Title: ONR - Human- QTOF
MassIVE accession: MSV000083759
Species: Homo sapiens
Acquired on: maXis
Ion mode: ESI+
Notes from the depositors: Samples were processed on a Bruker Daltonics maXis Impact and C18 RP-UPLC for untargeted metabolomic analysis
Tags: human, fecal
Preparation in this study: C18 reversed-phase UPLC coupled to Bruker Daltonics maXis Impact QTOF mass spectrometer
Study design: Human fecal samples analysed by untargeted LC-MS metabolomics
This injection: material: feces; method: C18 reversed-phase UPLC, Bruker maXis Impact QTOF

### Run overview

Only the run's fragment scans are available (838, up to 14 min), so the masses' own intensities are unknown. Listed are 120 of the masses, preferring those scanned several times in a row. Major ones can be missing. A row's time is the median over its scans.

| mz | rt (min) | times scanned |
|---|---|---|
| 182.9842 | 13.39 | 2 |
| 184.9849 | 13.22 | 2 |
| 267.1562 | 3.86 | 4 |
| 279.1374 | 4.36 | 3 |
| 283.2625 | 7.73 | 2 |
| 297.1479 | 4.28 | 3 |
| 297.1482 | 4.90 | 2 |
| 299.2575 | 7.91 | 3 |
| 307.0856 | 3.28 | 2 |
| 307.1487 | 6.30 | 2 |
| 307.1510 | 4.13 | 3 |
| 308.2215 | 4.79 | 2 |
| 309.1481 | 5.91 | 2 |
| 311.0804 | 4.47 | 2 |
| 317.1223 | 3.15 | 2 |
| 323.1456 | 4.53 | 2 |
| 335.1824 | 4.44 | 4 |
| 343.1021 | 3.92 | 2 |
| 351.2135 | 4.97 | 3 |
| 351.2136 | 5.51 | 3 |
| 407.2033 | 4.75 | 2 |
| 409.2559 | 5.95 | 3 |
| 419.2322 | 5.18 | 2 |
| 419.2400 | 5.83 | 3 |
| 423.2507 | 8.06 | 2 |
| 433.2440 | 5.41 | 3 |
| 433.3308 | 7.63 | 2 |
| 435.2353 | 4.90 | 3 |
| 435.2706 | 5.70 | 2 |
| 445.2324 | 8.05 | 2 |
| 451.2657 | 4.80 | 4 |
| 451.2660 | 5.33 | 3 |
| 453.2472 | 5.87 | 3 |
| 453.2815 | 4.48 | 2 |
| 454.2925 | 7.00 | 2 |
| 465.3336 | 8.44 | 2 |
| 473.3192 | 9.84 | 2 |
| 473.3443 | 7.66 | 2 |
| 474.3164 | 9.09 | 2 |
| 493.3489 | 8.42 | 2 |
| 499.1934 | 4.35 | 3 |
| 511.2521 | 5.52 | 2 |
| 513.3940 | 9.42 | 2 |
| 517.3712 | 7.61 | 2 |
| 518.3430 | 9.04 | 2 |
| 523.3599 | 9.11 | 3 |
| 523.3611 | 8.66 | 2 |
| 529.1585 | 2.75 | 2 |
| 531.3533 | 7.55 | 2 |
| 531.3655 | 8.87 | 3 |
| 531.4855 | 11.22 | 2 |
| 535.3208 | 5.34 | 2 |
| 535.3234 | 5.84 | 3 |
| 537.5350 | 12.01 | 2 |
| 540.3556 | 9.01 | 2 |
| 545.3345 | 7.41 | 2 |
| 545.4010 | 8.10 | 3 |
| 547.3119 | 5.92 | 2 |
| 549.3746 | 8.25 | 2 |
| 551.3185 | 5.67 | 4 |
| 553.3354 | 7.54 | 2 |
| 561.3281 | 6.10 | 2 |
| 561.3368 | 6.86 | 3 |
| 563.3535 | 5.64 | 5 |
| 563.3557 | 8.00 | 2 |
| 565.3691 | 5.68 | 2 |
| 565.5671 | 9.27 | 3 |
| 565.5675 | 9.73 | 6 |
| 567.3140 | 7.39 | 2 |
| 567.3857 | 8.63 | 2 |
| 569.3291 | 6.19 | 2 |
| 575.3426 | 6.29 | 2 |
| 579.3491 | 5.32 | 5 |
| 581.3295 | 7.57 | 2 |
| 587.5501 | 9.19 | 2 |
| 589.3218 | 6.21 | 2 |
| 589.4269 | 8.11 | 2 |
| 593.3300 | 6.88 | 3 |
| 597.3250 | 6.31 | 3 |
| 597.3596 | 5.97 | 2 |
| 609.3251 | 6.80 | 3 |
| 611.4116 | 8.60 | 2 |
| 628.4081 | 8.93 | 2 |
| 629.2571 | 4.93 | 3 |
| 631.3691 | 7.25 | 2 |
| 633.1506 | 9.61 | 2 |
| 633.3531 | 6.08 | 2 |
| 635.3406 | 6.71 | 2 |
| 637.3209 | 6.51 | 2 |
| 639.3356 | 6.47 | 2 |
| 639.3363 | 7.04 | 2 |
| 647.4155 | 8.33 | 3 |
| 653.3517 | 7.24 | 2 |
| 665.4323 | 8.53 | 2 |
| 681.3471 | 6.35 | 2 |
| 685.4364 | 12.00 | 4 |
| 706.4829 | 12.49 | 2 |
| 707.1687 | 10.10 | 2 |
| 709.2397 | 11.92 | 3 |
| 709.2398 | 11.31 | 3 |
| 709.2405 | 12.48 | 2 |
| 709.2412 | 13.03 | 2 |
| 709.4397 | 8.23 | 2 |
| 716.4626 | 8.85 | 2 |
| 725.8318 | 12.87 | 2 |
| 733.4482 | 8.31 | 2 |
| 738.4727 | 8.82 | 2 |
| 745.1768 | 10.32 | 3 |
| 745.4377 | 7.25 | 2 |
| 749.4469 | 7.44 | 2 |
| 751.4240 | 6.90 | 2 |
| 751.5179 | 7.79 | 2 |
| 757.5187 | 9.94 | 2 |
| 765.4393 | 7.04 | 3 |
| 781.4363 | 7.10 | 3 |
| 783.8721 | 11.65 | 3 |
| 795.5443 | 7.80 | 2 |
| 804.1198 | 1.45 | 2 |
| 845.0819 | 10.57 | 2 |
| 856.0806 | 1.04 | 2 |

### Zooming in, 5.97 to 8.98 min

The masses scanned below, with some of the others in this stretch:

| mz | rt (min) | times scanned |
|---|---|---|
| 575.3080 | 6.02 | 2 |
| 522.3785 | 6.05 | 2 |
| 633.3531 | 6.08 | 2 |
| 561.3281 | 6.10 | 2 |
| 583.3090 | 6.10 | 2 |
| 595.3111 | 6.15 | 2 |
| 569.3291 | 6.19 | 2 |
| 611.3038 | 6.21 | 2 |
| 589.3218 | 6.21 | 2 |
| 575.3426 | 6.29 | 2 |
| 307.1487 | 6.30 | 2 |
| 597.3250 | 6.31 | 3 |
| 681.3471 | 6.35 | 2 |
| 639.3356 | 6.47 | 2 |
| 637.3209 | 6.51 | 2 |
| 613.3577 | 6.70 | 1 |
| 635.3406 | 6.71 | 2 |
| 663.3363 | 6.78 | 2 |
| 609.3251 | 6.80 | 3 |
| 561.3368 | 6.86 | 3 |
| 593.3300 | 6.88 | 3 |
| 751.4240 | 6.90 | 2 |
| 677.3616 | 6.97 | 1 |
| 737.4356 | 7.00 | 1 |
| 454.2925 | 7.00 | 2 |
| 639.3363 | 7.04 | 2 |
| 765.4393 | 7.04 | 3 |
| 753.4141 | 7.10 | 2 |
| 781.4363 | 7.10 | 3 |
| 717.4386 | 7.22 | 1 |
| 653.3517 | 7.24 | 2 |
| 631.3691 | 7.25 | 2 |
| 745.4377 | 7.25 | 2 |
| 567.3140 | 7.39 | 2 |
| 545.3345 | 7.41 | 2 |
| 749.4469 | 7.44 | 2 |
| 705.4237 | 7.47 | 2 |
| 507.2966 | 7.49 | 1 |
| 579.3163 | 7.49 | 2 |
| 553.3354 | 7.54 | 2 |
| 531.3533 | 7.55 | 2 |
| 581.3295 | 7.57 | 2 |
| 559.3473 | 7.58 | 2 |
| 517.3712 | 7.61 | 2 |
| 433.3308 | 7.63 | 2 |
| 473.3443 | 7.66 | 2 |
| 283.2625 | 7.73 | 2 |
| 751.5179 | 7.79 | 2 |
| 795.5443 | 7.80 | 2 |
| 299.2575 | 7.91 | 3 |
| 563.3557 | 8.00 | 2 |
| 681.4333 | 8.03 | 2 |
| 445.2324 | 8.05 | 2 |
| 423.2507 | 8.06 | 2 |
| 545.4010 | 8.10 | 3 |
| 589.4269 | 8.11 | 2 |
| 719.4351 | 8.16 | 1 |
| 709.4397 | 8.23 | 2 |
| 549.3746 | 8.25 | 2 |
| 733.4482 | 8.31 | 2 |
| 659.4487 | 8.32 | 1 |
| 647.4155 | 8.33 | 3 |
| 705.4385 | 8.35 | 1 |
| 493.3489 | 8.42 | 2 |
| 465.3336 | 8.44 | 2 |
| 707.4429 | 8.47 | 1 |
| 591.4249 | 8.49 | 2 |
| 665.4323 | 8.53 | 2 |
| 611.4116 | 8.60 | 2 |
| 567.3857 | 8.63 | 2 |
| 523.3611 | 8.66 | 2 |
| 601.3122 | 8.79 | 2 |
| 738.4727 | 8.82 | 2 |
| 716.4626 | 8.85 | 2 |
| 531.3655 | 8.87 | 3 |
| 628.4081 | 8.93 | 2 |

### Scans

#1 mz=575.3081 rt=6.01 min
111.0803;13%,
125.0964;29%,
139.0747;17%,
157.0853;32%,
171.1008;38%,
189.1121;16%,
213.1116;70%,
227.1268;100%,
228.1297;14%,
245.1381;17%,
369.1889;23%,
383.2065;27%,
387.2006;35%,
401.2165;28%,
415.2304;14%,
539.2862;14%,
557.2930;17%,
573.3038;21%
Ion formula probably C28H47O12+.
Annotated peaks:
111.0803 = C7H11O+
125.0964 = C8H13O+
139.0747 = C8H11O2+
157.0853 = C8H13O3+
171.1008 = C9H15O3+
189.1121 = C9H17O4+
213.1116 = C11H17O4+
227.1268 = C12H19O4+
245.1381 = C12H21O5+
369.1889 = C19H29O7+
383.2065 = C20H31O7+
387.2006 = C19H31O8+
401.2165 = C20H33O8+
415.2304 = C21H35O8+
539.2862 = C28H43O10+ (2 H2O lost)
557.2930 = C28H45O11+ (H2O lost)

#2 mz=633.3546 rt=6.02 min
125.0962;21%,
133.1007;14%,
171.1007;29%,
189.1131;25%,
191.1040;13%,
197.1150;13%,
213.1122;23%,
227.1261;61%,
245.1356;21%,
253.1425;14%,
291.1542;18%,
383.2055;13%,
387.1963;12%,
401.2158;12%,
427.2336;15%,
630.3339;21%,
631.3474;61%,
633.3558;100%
Fragments with one fitting formula: 133.1007 C10H13+, 125.0962 C8H13O+.

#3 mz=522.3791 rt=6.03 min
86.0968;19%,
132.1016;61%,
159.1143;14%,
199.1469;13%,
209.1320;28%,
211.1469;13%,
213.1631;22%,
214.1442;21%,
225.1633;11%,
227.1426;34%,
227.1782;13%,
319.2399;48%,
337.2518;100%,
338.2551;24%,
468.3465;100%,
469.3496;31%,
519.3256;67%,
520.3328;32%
[M+H]+ of C30H51NO6: Leucocholic acid, CC(C)CC(NC(=O)CCC(C)C1CCC2C3C(O)CC4CC(O)CCC4(C)C3CC(O)C12C)C(=O)O, or an isomer much like it.

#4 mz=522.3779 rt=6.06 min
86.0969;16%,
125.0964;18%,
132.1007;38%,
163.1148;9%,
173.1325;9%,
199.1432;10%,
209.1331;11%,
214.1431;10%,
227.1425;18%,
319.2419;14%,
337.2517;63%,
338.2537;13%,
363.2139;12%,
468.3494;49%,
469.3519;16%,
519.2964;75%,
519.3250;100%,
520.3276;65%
Composition C30H52NO6+; not identified further. Some main peaks are unassigned, so the spectrum may be mixed.

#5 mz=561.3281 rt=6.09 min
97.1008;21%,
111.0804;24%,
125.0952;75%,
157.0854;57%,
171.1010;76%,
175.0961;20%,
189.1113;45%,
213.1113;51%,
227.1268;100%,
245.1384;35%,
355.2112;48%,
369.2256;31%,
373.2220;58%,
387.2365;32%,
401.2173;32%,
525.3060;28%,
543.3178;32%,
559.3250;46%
Ion formula probably C28H49O11+.
Annotated peaks:
97.1008 = C7H13+
111.0804 = C7H11O+
125.0952 = C8H13O+
157.0854 = C8H13O3+
171.1010 = C9H15O3+
175.0961 = C8H15O4+
189.1113 = C9H17O4+
213.1113 = C11H17O4+
227.1268 = C12H19O4+
245.1384 = C12H21O5+
355.2112 = C19H31O6+
369.2256 = C20H33O6+
373.2220 = C19H33O7+
387.2365 = C20H35O7+
401.2173 = C20H33O8+
525.3060 = C28H45O9+ (2 H2O lost)
543.3178 = C28H47O10+ (H2O lost)

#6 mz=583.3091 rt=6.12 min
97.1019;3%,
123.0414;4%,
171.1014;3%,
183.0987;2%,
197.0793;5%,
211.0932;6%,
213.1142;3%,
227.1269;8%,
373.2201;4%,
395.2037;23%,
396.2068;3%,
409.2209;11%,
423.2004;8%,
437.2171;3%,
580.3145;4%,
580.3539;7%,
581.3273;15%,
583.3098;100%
Ion formula probably C28H48NaO11+. A better scan would help confirm this. (p = 0.69).
Annotated peaks:
97.1019 = C7H13+
123.0414 = C5H8NaO2+
171.1014 = C9H15O3+
183.0987 = C8H16NaO3+
211.0932 = C9H16NaO4+
227.1269 = C12H19O4+
395.2037 = C19H32NaO7+
409.2209 = C22H33O7+
583.3098 = C28H48NaO11+ precursor

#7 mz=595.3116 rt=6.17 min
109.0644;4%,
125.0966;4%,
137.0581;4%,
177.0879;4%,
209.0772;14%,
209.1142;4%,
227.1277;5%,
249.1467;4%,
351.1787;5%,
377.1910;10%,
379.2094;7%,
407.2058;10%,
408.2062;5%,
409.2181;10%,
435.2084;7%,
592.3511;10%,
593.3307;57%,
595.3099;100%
Fragments with one fitting formula: 125.0966 C8H13O+, 109.0644 C7H9O+.

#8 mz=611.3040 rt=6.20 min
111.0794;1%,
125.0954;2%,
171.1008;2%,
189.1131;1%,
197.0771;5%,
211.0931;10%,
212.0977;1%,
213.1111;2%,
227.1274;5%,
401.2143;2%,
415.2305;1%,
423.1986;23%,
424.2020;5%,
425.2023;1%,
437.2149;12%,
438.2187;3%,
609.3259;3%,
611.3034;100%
Ion formula probably C29H48NaO12+.
Annotated peaks:
125.0954 = C8H13O+
171.1008 = C9H15O3+
197.0771 = C8H14NaO4+
211.0931 = C9H16NaO4+
213.1111 = C11H17O4+
227.1274 = C12H19O4+
401.2143 = C18H34NaO8+
423.1986 = C20H32NaO8+
611.3034 = C29H48NaO12+ precursor

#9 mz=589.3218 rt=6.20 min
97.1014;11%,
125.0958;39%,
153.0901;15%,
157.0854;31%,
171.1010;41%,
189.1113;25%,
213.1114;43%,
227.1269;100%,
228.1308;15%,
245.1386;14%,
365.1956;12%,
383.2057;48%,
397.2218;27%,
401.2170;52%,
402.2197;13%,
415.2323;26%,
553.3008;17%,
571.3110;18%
Ion formula probably C29H49O12+.
Annotated peaks:
97.1014 = C7H13+
125.0958 = C8H13O+
153.0901 = C9H13O2+
157.0854 = C8H13O3+
171.1010 = C9H15O3+
189.1113 = C9H17O4+
213.1114 = C11H17O4+
227.1269 = C12H19O4+
245.1386 = C12H21O5+
365.1956 = C20H29O6+
383.2057 = C20H31O7+
397.2218 = C21H33O7+
401.2170 = C20H33O8+
415.2323 = C21H35O8+
553.3008 = C29H45O10+ (2 H2O lost)
571.3110 = C29H47O11+ (H2O lost)

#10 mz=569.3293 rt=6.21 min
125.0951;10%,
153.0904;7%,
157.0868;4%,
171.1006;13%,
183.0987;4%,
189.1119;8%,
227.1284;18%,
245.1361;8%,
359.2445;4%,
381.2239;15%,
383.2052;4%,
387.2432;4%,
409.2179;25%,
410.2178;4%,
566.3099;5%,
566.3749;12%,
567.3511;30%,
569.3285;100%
Ion C28H50NaO10+, likely [M+Na]+ of C28H50O10; structure open. A better scan would help confirm this. (p = 0.70).
Annotated peaks:
125.0951 = C8H13O+
153.0904 = C9H13O2+
171.1006 = C9H15O3+
183.0987 = C8H16NaO3+
189.1119 = C9H17O4+
245.1361 = C10H22NaO5+
381.2239 = C19H34NaO6+
383.2052 = C20H31O7+
409.2179 = C20H34NaO7+
569.3285 = C28H50NaO10+ precursor

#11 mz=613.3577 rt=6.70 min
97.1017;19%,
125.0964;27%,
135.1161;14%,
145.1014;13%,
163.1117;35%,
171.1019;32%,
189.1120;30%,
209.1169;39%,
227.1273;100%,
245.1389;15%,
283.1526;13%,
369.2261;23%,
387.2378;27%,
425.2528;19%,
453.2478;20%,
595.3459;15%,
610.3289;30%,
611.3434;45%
Losses from the precursor: H2O to 595.3459. Ranked ion formulas (unconfirmed): C32H53O11+, score 0.81. Top candidate: [M+H]+ of C32H52O11. If C32H53O11+: fragments: 595.3459 C32H51O10+, 453.2478 C24H37O8+, 425.2528 C23H37O7+, 387.2378 C20H35O7+, 369.2261 C20H33O6+, 283.1526 C15H23O5+, 245.1389 C12H21O5+, 227.1273 C12H19O4+, 209.1169 C12H17O3+, 189.1120 C9H17O4+, 171.1019 C9H15O3+, 163.1117 C11H15O+, 145.1014 C11H13+, 135.1161 C10H15+, 125.0964 C8H13O+, 97.1017 C7H13+.

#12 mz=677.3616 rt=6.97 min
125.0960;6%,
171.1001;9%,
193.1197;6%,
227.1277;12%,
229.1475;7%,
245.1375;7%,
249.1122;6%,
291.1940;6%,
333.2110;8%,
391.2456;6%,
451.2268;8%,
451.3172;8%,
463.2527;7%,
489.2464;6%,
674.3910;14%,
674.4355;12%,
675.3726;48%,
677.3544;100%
Fragments with one fitting formula: 125.0960 C8H13O+.

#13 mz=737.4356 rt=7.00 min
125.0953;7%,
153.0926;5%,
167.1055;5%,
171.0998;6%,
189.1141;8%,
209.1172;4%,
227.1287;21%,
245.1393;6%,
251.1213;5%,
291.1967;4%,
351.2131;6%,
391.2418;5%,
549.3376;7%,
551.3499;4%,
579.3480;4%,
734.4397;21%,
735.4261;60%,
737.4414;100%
Unassigned.

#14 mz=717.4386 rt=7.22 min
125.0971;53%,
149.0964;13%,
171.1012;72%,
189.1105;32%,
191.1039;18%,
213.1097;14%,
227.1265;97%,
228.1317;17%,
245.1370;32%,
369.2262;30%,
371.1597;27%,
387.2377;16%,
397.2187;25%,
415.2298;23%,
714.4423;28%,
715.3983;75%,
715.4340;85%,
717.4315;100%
Fragments with one fitting formula: 171.1012 C9H15O3+, 149.0964 C10H13O+.

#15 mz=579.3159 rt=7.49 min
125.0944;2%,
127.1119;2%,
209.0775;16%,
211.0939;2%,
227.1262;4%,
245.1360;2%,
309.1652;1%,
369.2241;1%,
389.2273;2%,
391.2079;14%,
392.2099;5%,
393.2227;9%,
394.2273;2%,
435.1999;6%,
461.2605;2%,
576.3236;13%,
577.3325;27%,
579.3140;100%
Fragments with one fitting formula: 127.1119 C8H15O+.

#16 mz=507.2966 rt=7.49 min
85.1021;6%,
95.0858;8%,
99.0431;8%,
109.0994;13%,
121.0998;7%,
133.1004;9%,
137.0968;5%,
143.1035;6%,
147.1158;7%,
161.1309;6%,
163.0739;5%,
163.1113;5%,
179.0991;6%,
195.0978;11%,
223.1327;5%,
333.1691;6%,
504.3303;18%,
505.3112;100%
Fragments with one fitting formula: 163.1113 C11H15O+, 133.1004 C10H13+, 95.0858 C7H11+.

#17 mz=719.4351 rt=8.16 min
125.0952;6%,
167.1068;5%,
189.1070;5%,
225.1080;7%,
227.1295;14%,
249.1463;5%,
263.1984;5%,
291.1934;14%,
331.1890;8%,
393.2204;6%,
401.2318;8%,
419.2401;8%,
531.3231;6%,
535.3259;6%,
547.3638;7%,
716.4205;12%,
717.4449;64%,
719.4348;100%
Fragments with one fitting formula: 167.1068 C10H15O2+.

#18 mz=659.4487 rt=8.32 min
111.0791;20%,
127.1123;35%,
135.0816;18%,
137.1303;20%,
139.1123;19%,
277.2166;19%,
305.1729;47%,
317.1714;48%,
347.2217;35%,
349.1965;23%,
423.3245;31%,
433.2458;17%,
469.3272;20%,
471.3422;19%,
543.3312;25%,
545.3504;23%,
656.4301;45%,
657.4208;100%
Unknown.

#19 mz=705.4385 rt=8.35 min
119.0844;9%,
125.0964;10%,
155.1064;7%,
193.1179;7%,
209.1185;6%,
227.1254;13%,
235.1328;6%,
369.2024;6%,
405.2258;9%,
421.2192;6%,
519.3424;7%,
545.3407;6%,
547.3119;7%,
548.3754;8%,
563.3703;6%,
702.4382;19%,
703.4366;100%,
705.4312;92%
Fragments with one fitting formula: 155.1064 C9H15O2+, 125.0964 C8H13O+.

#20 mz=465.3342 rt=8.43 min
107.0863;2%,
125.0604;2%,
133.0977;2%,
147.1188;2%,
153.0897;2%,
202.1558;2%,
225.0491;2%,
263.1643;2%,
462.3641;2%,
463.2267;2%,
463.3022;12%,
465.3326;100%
Ion formula probably C29H46NaO3+. Another ion of the same compound would help confirm this.

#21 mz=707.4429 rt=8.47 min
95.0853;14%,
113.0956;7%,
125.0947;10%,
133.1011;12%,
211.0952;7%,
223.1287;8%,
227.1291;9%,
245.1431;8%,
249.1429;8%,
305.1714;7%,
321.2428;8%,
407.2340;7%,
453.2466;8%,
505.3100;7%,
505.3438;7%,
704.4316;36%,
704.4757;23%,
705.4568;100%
Fragments with one fitting formula: 133.1011 C10H13+, 113.0956 C7H13O+, 95.0853 C7H11+.

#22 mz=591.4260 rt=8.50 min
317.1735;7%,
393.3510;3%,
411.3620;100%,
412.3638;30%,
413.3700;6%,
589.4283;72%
Ion C35H59O7+, likely [M+H]+ of C35H58O7; structure open.

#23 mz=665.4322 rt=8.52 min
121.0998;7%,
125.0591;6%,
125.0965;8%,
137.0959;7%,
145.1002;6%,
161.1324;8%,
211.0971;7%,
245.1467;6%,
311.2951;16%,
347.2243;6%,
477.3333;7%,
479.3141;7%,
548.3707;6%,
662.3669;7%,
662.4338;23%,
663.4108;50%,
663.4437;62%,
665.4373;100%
Fragments with one fitting formula: 161.1324 C12H17+, 137.0959 C9H13O+, 125.0965 C8H13O+.

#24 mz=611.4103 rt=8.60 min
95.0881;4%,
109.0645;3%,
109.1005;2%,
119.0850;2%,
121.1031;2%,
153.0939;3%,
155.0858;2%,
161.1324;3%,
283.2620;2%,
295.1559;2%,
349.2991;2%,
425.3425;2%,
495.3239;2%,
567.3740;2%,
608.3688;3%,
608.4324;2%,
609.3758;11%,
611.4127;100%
Fragments with one fitting formula: 161.1324 C12H17+, 155.0858 C12H11+, 119.0850 C9H11+, 109.1005 C8H13+, 109.0645 C7H9O+.

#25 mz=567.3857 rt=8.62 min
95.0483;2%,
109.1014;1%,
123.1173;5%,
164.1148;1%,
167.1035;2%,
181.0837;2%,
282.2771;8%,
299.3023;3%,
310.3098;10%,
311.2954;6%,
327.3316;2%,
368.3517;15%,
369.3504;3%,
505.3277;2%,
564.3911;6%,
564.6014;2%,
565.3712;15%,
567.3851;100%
Fragments with one fitting formula: 123.1173 C9H15+, 109.1014 C8H13+.

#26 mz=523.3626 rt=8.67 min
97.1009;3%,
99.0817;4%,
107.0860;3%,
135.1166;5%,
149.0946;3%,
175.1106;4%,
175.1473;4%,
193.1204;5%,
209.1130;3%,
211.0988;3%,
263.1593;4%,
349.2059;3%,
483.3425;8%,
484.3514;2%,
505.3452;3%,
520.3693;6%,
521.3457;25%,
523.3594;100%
Fragments with one fitting formula: 135.1166 C10H15+, 107.0860 C8H11+, 97.1009 C7H13+.

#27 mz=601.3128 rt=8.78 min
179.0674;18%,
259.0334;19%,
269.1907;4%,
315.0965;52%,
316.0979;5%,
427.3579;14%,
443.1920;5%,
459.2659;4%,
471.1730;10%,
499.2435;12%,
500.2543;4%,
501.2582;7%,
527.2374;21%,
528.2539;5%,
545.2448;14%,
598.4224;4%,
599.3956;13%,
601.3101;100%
Ion C28H51NaO10P+, likely [M+Na]+ of C28H51O10P; structure open. (p = 0.79).
Annotated peaks:
179.0674 = C8H12NaO3+
259.0334 = C8H13NaO6P+
269.1907 = C19H25O+
315.0965 = C12H21NaO6P+
459.2659 = C27H40O4P+
471.1730 = C20H33NaO9P+
527.2374 = C24H41NaO9P+ (C4H10O lost)
601.3101 = C28H51NaO10P+ precursor

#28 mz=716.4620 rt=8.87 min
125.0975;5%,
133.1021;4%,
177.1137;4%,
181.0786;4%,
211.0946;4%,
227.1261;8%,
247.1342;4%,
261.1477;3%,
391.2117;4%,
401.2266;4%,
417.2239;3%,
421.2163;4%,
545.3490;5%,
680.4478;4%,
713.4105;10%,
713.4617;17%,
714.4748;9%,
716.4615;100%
Ion formula probably C34H70NO12S+. A better scan would help confirm this.

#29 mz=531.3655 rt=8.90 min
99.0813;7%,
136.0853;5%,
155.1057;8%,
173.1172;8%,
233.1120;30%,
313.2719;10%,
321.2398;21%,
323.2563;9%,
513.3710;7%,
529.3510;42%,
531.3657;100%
Ion C30H52NaO6+, likely [M+Na]+ of C30H52O6; structure open.

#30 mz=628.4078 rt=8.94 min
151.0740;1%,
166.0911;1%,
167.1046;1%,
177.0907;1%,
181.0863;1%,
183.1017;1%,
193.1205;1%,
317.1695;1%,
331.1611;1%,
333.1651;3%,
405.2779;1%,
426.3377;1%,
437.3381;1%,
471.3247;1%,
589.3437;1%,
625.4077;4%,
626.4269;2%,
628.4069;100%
Ion formula probably C30H62NO10S+. A better scan would help confirm this.

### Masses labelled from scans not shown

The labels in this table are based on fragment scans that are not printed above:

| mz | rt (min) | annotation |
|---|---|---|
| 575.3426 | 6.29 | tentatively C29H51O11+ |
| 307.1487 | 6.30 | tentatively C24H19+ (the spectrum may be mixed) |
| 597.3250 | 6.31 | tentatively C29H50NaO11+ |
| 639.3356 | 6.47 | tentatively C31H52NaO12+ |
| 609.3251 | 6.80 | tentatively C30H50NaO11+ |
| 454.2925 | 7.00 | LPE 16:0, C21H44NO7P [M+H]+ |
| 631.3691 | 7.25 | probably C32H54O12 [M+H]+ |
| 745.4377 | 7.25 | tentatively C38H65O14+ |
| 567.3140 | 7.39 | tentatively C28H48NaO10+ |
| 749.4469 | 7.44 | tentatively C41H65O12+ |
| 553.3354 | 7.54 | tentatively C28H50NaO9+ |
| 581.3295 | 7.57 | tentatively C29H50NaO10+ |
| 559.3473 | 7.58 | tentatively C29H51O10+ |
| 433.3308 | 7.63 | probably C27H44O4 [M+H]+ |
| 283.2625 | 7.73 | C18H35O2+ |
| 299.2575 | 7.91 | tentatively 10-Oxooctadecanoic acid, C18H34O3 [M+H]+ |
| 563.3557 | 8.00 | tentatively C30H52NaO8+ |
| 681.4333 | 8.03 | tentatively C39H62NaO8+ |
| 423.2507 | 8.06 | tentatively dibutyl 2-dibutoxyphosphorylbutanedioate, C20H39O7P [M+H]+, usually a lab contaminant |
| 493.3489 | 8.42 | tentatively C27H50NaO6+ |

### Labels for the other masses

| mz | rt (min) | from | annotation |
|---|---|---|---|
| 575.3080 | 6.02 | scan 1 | tentatively C28H47O12+ |
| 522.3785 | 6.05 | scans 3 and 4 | likely Leucocholic acid or an isomer, C30H51NO6 [M+H]+ |
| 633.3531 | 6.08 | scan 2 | no label |
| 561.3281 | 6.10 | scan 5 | tentatively C28H49O11+ |
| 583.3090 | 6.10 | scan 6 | tentatively C28H48NaO11+ |
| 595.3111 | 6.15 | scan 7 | no label |
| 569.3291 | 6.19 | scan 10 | probably C28H50O10 [M+Na]+ |
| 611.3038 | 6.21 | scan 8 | tentatively C29H48NaO12+ |
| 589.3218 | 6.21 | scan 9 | tentatively C29H49O12+ |
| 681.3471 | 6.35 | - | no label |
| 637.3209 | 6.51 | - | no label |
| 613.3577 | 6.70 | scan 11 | no label |
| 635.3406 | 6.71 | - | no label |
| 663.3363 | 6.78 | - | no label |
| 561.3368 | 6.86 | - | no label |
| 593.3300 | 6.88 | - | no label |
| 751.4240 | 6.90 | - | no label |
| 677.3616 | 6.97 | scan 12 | no label |
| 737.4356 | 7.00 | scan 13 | no label |
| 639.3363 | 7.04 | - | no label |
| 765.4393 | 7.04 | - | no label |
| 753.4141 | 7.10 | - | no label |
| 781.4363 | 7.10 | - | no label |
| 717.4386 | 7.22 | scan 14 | no label |
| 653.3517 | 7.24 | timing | probably [M+Na]+ of the molecule that gives 631.3691 (C32H54O12) |
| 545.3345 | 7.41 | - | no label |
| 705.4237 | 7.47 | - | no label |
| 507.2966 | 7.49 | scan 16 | no label |
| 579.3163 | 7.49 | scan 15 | no label |
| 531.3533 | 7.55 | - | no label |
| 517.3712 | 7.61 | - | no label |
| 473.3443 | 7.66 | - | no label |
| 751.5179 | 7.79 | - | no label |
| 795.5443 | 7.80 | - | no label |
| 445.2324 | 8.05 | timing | probably [M+Na]+ of the molecule that gives 423.2507 (tentatively dibutyl 2-dibutoxyphosphorylbutanedioate), usually a lab contaminant |
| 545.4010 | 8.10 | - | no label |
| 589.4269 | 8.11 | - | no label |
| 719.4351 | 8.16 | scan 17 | no label |
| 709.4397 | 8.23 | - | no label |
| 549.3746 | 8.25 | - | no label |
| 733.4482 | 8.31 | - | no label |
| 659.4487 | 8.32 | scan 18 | no label |
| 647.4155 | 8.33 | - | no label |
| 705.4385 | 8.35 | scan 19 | no label |
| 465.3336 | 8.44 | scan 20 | tentatively C29H46NaO3+ |
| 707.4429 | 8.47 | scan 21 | no label |
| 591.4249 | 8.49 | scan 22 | probably C35H58O7 [M+H]+ |
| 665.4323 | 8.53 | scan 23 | no label |
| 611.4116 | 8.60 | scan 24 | no label |
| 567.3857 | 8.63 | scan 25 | no label |
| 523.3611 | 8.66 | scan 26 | no label |
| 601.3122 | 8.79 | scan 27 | probably C28H51O10P [M+Na]+ |
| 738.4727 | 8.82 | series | probably an ethoxylated polymer, one of a series 44.026 Da apart in neutral mass |
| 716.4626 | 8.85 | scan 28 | tentatively C34H70NO12S+, in a PEG-type series, so probably a contaminant |
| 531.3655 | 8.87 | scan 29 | probably C30H52O6 [M+Na]+ |
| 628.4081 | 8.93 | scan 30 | tentatively C30H62NO10S+, in a PEG-type series, so probably a contaminant |

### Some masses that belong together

- At 7.25 min, 2 masses probably come from one molecule, C32H54O12: 631.3691 [M+H]+ and 653.3517 [M+Na]+.
- At 8.06 min, 2 masses probably come from one molecule, tentatively dibutyl 2-dibutoxyphosphorylbutanedioate (C20H39O7P), usually a lab contaminant: 423.2507 [M+H]+ and 445.2324 [M+Na]+.